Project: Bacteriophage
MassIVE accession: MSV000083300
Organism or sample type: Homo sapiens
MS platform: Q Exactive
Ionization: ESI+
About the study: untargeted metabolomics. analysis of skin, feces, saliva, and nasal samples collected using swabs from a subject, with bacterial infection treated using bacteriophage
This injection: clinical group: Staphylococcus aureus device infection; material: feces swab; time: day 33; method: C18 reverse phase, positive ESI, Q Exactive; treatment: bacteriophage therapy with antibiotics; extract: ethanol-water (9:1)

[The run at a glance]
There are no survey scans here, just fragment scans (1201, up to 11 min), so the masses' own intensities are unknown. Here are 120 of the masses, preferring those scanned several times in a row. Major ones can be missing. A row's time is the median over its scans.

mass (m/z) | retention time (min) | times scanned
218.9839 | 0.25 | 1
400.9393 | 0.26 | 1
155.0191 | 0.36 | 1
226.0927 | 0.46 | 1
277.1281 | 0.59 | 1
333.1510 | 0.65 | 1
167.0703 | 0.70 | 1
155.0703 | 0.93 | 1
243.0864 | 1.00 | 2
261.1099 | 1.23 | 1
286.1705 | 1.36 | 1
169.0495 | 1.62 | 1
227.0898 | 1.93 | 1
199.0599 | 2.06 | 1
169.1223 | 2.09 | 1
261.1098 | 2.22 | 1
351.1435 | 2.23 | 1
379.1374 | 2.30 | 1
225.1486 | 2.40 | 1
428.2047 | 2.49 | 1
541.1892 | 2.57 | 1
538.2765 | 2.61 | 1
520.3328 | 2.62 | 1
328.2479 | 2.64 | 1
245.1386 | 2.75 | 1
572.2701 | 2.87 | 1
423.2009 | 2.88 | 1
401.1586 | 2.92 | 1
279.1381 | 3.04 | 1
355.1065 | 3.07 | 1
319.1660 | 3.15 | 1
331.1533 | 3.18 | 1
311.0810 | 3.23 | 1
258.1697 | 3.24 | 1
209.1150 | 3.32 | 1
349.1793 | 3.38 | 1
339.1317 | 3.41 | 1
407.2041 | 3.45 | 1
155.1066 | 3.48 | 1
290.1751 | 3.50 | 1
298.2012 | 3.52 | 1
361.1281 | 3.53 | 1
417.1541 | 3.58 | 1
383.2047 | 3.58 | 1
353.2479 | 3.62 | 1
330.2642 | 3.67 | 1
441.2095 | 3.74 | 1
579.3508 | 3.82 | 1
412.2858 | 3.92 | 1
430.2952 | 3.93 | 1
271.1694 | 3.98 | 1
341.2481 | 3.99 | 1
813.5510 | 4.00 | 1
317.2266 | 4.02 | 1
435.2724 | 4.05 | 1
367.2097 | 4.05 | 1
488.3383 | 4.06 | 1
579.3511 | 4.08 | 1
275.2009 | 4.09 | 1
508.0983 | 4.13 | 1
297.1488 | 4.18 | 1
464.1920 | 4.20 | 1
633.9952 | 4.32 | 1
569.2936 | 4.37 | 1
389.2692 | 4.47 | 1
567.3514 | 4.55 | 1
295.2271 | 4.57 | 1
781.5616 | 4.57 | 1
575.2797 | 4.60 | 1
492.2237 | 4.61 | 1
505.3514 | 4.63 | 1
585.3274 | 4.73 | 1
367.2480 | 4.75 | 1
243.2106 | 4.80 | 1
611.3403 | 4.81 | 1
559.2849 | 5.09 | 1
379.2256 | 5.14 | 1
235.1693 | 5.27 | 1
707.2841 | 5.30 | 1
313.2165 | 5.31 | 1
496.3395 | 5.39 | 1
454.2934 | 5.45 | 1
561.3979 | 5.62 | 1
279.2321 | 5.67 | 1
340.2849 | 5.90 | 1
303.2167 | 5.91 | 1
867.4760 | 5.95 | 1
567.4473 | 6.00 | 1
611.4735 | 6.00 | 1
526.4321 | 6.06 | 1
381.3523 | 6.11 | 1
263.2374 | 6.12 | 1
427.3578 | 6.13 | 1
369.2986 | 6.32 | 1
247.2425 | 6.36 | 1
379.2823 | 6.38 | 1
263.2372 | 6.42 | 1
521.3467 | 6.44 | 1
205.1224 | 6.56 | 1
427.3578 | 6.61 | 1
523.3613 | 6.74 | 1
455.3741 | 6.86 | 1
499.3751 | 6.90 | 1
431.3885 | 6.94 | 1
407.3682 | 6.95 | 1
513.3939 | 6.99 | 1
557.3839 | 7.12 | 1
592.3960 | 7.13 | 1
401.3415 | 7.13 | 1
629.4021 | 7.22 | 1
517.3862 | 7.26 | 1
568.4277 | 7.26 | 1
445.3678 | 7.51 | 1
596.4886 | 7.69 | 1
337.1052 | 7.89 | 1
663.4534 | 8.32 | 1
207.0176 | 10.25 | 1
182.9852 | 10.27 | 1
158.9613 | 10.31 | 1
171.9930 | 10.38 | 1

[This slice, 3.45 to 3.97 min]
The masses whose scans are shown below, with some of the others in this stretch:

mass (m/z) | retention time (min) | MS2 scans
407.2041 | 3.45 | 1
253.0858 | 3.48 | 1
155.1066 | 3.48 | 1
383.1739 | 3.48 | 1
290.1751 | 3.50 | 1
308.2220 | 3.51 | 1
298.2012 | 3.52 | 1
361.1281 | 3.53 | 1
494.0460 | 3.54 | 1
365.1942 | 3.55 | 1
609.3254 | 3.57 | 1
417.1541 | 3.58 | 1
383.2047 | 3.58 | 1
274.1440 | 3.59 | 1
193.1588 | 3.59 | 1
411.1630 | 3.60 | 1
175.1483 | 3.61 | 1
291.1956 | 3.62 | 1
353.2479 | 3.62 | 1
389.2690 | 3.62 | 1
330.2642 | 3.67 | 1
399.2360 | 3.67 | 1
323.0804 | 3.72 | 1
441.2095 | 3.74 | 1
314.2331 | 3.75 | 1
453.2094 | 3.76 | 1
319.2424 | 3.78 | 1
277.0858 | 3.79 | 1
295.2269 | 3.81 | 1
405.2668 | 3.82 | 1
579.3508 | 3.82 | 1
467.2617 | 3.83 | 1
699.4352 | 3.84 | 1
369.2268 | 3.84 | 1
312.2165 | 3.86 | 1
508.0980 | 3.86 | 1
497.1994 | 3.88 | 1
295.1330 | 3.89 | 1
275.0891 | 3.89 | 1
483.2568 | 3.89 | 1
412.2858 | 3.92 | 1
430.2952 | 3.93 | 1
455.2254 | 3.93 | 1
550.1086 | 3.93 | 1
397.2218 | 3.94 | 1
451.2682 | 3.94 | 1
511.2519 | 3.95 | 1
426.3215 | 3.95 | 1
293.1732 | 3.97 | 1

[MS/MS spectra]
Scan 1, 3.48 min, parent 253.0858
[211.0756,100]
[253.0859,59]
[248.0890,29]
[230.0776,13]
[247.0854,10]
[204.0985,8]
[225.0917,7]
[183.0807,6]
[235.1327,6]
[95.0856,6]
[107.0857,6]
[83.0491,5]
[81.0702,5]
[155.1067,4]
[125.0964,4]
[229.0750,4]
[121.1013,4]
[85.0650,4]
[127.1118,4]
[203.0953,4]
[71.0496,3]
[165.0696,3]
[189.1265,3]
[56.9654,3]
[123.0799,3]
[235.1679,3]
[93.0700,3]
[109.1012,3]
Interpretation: Ion formula probably C16H13O3+.
Peaks: 83.0491 C5H7O+ (C11H6O2 lost); 183.0807 C13H11O+ (C3H2O2 lost); 211.0756 C14H11O2+ (C2H2O lost); 225.0917 C15H13O2+ (CO lost); 253.0859 C16H13O3+ precursor

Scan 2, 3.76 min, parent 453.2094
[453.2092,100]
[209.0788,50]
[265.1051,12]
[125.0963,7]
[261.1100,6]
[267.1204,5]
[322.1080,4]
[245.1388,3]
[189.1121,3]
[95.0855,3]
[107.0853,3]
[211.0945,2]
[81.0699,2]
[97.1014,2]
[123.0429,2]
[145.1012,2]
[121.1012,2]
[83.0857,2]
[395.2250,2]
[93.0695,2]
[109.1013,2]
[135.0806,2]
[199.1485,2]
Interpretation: C21H34NaO9+; most likely C21H34O9 as [M+Na]+. No structure assigned.
Peaks: 81.0699 C6H9+; 95.0855 C7H11+; 97.1014 C7H13+; 107.0853 C8H11+; 125.0963 C8H13O+; 189.1121 C9H17O4+; 209.0788 C9H14NaO4+; 211.0945 C9H16NaO4+; 245.1388 C12H21O5+; 261.1100 C13H18NaO4+ (C8H16O5 lost); 265.1051 C12H18NaO5+ (C9H16O4 lost); 267.1204 C12H20NaO5+ (C9H14O4 lost); 453.2092 C21H34NaO9+ precursor

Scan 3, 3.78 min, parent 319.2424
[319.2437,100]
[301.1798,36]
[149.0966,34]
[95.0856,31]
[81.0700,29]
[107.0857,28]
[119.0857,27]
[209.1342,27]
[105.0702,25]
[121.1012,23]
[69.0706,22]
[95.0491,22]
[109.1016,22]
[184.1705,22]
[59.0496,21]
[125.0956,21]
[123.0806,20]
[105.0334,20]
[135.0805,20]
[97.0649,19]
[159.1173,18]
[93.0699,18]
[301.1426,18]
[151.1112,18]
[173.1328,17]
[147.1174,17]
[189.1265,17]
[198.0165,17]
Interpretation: Ion formula probably C24H31+. Possibly formed in the source.

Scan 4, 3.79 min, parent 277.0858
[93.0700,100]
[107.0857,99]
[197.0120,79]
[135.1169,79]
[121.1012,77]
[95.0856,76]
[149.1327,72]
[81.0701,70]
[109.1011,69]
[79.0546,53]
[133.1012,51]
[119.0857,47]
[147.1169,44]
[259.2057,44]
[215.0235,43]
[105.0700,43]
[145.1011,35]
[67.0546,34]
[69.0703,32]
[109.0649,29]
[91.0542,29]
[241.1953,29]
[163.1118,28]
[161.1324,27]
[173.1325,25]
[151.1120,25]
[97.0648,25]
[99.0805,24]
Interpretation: By mass alone: 163.1118 C11H15O+, 151.1120 C10H15O+, 135.1169 C10H15+, 121.1012 C9H13+, 119.0857 C9H11+, 109.1011 C8H13+, 109.0649 C7H9O+, 107.0857 C8H11+, 105.0700 C8H9+, 99.0805 C6H11O+, 97.0648 C6H9O+, 95.0856 C7H11+, 93.0700 C7H9+, 91.0542 C7H7+, 81.0701 C6H9+, 79.0546 C6H7+, 69.0703 C5H9+, 67.0546 C5H7+. Often a marker: 91.0542 (benzyl or tropylium); isomers are possible.

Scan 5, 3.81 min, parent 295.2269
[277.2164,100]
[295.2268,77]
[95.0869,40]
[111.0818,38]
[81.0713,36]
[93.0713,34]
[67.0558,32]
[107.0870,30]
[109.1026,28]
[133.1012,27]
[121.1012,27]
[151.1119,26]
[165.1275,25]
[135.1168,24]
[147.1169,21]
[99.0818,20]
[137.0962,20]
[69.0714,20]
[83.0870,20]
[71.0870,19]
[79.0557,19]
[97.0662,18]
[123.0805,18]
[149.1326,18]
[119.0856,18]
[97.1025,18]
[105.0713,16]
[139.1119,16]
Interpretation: The ion is C18H31O3+. A better scan would help confirm this.

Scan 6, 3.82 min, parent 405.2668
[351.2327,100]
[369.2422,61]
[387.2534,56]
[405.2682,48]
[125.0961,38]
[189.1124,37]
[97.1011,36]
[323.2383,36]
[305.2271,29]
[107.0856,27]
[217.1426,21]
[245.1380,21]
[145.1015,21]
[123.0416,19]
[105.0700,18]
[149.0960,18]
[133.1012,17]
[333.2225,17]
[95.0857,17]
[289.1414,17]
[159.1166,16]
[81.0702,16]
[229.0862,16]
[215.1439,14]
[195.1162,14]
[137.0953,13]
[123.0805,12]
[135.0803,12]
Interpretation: By mass alone: 159.1166 C12H15+, 149.0960 C10H13O+, 145.1015 C11H13+, 135.0803 C9H11O+, 133.1012 C10H13+, 125.0961 C8H13O+, 123.0805 C8H11O+, 107.0856 C8H11+, 105.0700 C8H9+, 97.1011 C7H13+, 95.0857 C7H11+, 81.0702 C6H9+.

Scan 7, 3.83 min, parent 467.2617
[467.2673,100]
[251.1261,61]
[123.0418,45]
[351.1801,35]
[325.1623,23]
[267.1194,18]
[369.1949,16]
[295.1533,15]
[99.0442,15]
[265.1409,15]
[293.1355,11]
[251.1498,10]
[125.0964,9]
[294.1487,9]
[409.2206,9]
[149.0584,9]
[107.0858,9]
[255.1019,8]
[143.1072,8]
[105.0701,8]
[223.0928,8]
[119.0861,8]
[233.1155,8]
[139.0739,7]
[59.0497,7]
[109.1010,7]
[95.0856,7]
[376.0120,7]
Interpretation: By mass alone: 143.1072 C8H15O2+, 125.0964 C8H13O+, 119.0861 C9H11+, 109.1010 C8H13+, 107.0858 C8H11+, 105.0701 C8H9+, 99.0442 C5H7O2+, 95.0856 C7H11+, 59.0497 C3H7O+.

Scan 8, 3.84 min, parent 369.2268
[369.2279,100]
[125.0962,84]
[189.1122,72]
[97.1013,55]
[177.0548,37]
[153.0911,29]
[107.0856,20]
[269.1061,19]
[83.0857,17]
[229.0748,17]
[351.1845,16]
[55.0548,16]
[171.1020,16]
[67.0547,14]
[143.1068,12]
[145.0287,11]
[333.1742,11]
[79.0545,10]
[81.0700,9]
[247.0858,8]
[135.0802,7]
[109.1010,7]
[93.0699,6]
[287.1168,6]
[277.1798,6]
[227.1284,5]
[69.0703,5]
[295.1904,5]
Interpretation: C20H33O6+; most likely C20H32O6 as [M+H]+. No structure assigned. This ion alone may not settle the call.
Peaks: 55.0548 C4H7+; 67.0547 C5H7+; 69.0703 C5H9+; 79.0545 C6H7+; 81.0700 C6H9+; 83.0857 C6H11+; 93.0699 C7H9+; 97.1013 C7H13+; 107.0856 C8H11+; 109.1010 C8H13+; 125.0962 C8H13O+; 135.0802 C9H11O+; 143.1068 C8H15O2+; 145.0287 C9H5O2+; 153.0911 C9H13O2+; 171.1020 C9H15O3+ (C11H18O3 lost); 177.0548 C10H9O3+; 189.1122 C9H17O4+ (C11H16O2 lost); 227.1284 C12H19O4+ (C8H14O2 lost); 277.1798 C17H25O3+ (C3H8O3 lost); 295.1904 C17H27O4+ (C3H6O2 lost); 369.2279 C20H33O6+ precursor

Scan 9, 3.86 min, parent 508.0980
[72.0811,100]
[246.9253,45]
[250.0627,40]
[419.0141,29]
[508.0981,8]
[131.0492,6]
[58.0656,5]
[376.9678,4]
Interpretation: Tentative formulas, best first: C20H24NNaO11P+ 0.47; C17H28KNO12P+ 0.10. By mass alone: 72.0811 C4H10N+.

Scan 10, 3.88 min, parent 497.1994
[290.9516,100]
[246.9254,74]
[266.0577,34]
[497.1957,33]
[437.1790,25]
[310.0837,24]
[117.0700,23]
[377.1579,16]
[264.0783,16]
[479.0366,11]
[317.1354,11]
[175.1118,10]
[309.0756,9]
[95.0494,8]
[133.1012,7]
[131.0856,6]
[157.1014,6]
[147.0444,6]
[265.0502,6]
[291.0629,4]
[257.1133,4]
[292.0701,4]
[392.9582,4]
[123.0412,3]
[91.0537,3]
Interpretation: The ion is C22H34NaO11+. A better scan would help confirm this. Much of the strong signal is not assigned to this ion.

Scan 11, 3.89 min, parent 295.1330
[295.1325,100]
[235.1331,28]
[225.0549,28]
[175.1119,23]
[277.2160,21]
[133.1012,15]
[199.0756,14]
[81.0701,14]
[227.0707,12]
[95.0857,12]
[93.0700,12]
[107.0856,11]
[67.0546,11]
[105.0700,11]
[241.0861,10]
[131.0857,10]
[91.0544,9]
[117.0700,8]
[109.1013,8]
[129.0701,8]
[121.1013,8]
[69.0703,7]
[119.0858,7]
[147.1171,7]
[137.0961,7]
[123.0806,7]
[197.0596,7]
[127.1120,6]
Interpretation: Ion formula probably C19H19O3+. This ion alone may not settle the call.
Peaks: 67.0546 C5H7+; 69.0703 C5H9+; 81.0701 C6H9+; 91.0544 C7H7+; 93.0700 C7H9+; 95.0857 C7H11+; 105.0700 C8H9+ (C11H10O3 lost); 107.0856 C8H11+ (C11H8O3 lost); 109.1013 C8H13+ (C11H6O3 lost); 117.0700 C9H9+ (C10H10O3 lost); 119.0858 C9H11+ (C10H8O3 lost); 121.1013 C9H13+ (C10H6O3 lost); 123.0806 C8H11O+ (C11H8O2 lost); 129.0701 C10H9+ (C9H10O3 lost); 131.0857 C10H11+ (C9H8O3 lost); 133.1012 C10H13+ (C9H6O3 lost); 137.0961 C9H13O+ (C10H6O2 lost); 147.1171 C11H15+ (C8H4O3 lost); 175.1119 C12H15O+ (C7H4O2 lost); 197.0596 C13H9O2+ (C6H10O lost); 199.0756 C13H11O2+ (C6H8O lost); 225.0549 C14H9O3+ (C5H10 lost); 227.0707 C14H11O3+ (C5H8 lost); 241.0861 C15H13O3+ (C4H6 lost); 295.1325 C19H19O3+ precursor

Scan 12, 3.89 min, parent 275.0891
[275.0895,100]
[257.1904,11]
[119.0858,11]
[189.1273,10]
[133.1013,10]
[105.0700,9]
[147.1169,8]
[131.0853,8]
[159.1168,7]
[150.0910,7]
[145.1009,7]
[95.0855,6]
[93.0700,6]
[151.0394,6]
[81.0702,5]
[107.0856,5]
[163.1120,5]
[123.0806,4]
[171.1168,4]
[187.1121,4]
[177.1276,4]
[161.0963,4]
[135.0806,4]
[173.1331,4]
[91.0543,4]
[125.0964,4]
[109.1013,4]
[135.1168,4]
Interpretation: C13H16NaO5+; most likely C13H16O5 as [M+Na]+. No structure assigned.
Peaks: 81.0702 C6H9+ (C7H7NaO5 lost); 91.0543 C7H7+ (C6H9NaO5 lost); 93.0700 C7H9+ (C6H7NaO5 lost); 95.0855 C7H11+ (C6H5NaO5 lost); 105.0700 C8H9+ (C5H7NaO5 lost); 107.0856 C8H11+ (C5H5NaO5 lost); 109.1013 C8H13+ (C5H3NaO5 lost); 119.0858 C9H11+ (C4H5NaO5 lost); 123.0806 C8H11O+ (C5H5NaO4 lost); 125.0964 C8H13O+ (C5H3NaO4 lost); 131.0853 C10H11+ (C3H5NaO5 lost); 133.1013 C10H13+ (C3H3NaO5 lost); 135.0806 C9H11O+ (C4H5NaO4 lost); 135.1168 C10H15+ (C3HNaO5 lost); 145.1009 C11H13+ (C2H3NaO5 lost); 147.1169 C11H15+ (C2HNaO5 lost); 151.0394 C8H7O3+ (C5H9NaO2 lost); 161.0963 C11H13O+ (C2H3NaO4 lost); 163.1120 C11H15O+ (C2HNaO4 lost); 275.0895 C13H16NaO5+ precursor

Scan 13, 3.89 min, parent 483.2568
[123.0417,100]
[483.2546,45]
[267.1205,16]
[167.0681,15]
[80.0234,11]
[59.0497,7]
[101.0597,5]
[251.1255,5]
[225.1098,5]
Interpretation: Ion formula probably C23H40NaO9+. This ion alone may not settle the call.
Peaks: 59.0497 C3H7O+; 101.0597 C5H9O2+; 123.0417 C5H8NaO2+; 167.0681 C7H12NaO3+; 225.1098 C10H18NaO4+; 251.1255 C12H20NaO4+; 267.1205 C12H20NaO5+; 483.2546 C23H40NaO9+ precursor

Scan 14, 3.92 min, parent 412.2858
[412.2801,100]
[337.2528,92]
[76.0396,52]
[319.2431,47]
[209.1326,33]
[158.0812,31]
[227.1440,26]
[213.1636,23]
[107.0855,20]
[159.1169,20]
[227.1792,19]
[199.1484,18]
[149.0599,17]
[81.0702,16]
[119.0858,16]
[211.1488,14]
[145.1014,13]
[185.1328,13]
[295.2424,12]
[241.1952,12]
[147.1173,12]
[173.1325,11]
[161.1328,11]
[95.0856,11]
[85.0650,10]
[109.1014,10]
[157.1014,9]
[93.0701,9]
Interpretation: Tentative formulas, best first: C26H38NO3+ 0.74. If C26H38NO3+: peaks explained: 337.2528 C24H33O+, 319.2431 C24H31+, 295.2424 C22H31+, 241.1952 C18H25+, 227.1792 C17H23+, 227.1440 C16H19O+, 213.1636 C16H21+, 211.1488 C16H19+, 209.1326 C16H17+, 199.1484 C15H19+, 185.1328 C14H17+, 173.1325 C13H17+, 161.1328 C12H17+, 159.1169 C12H15+, 158.0812 C7H12NO3+, 157.1014 C12H13+, 149.0599 C9H9O2+, 147.1173 C11H15+, 145.1014 C11H13+, 119.0858 C9H11+, 109.1014 C8H13+, 107.0855 C8H11+, 95.0856 C7H11+, 93.0701 C7H9+, 85.0650 C5H9O+, 81.0702 C6H9+, 76.0396 C2H6NO2+. Precursor loses C2H5NO2 to 337.2528.

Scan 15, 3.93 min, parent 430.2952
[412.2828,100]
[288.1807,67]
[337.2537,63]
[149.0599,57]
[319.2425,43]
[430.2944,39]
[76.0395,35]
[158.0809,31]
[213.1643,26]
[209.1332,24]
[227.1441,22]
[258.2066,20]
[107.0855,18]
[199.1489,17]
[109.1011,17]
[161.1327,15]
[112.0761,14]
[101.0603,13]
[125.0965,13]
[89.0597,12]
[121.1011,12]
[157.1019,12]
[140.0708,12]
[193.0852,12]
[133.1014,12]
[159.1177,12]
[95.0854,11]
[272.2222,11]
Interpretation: The ion is C26H40NO4+.
Peaks: 76.0395 C2H6NO2+; 95.0854 C7H11+; 101.0603 C5H9O2+; 107.0855 C8H11+; 109.1011 C8H13+; 112.0761 C6H10NO+; 121.1011 C9H13+; 125.0965 C8H13O+; 133.1014 C10H13+; 140.0708 C7H10NO2+; 149.0599 C9H9O2+; 157.1019 C12H13+; 158.0809 C7H12NO3+; 159.1177 C12H15+; 161.1327 C12H17+; 193.0852 C11H13O3+; 199.1489 C15H19+; 209.1332 C16H17+; 213.1643 C16H21+; 227.1441 C16H19O+; 258.2066 C14H28NO3+ (C12H12O lost); 272.2222 C15H30NO3+ (C11H10O lost); 319.2425 C24H31+; 337.2537 C24H33O+ (C2H7NO3 lost); 430.2944 C26H40NO4+ precursor

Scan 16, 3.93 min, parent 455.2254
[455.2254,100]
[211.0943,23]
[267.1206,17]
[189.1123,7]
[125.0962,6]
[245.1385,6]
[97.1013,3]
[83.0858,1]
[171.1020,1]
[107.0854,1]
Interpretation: Ion formula probably C21H36NaO9+.
Peaks: 83.0858 C6H11+; 97.1013 C7H13+; 107.0854 C8H11+; 125.0962 C8H13O+; 171.1020 C9H15O3+; 189.1123 C9H17O4+; 211.0943 C9H16NaO4+; 245.1385 C12H21O5+; 267.1206 C12H20NaO5+ (C9H16O4 lost); 455.2254 C21H36NaO9+ precursor

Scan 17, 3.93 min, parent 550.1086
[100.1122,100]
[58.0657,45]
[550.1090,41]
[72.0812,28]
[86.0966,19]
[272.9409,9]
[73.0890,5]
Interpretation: Tentative formulas, best first: C22H26NNaO12P+ 0.28. By mass alone: 100.1122 C6H14N+, 86.0966 C5H12N+, 72.0812 C4H10N+, 58.0657 C3H8N+.

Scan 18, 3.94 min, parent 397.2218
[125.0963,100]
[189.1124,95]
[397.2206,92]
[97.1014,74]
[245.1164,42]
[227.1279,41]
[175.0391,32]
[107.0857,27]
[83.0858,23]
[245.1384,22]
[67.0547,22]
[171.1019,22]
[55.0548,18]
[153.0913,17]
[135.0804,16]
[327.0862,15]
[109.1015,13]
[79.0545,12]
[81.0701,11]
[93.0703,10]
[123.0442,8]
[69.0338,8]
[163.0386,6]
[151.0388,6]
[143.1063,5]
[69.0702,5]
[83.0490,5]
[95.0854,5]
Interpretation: Ion formula probably C21H33O7+. This ion alone may not settle the call.
Peaks: 55.0548 C4H7+; 67.0547 C5H7+; 69.0338 C4H5O+; 69.0702 C5H9+; 79.0545 C6H7+; 81.0701 C6H9+; 83.0490 C5H7O+; 83.0858 C6H11+; 93.0703 C7H9+; 95.0854 C7H11+; 97.1014 C7H13+; 107.0857 C8H11+; 109.1015 C8H13+; 123.0442 C7H7O2+; 125.0963 C8H13O+; 135.0804 C9H11O+; 143.1063 C8H15O2+; 151.0388 C8H7O3+; 153.0913 C9H13O2+; 163.0386 C9H7O3+; 171.1019 C9H15O3+; 175.0391 C10H7O3+; 189.1124 C9H17O4+; 227.1279 C12H19O4+ (C9H14O3 lost); 245.1384 C12H21O5+ (C9H12O2 lost); 397.2206 C21H33O7+ precursor

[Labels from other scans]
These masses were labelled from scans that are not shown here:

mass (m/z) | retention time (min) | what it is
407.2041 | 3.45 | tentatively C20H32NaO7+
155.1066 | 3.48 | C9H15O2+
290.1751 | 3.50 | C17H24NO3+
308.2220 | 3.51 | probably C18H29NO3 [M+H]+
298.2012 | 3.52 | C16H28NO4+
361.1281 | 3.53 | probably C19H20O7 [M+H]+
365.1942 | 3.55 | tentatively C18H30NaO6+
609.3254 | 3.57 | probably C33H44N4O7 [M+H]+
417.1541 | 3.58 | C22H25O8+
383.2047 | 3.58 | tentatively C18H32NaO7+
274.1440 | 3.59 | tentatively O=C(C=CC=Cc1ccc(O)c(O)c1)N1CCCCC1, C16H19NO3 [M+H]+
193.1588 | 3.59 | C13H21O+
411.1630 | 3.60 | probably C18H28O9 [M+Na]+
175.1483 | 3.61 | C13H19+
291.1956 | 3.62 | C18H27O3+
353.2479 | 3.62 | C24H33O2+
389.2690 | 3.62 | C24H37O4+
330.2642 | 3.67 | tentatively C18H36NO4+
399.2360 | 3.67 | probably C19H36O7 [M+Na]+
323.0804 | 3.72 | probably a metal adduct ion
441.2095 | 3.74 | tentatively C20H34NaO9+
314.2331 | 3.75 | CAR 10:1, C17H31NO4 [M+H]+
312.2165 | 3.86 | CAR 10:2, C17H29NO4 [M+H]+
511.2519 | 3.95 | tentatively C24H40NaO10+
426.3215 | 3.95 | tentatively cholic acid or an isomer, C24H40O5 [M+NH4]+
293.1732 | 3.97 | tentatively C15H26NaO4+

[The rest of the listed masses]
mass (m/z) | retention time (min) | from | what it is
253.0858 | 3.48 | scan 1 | tentatively C16H13O3+
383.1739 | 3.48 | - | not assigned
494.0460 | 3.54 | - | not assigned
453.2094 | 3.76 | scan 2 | probably C21H34O9 [M+Na]+
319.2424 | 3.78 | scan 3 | tentatively C24H31+
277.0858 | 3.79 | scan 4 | not assigned
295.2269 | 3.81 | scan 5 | probably C18H31O3+
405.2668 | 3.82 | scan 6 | not assigned
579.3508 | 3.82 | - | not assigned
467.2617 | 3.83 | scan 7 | not assigned
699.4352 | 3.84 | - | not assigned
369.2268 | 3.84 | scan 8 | probably C20H32O6 [M+H]+
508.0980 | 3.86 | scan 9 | not assigned
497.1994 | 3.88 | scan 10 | probably C22H34NaO11+ (the spectrum may be mixed)
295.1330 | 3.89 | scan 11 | tentatively C19H19O3+
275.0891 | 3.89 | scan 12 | probably C13H16O5 [M+Na]+
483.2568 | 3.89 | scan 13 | tentatively C23H40NaO9+
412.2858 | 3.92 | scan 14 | not assigned
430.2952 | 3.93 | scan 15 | C26H40NO4+
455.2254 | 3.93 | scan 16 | tentatively C21H36NaO9+
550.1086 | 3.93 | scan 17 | not assigned
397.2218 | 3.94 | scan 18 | tentatively C21H33O7+
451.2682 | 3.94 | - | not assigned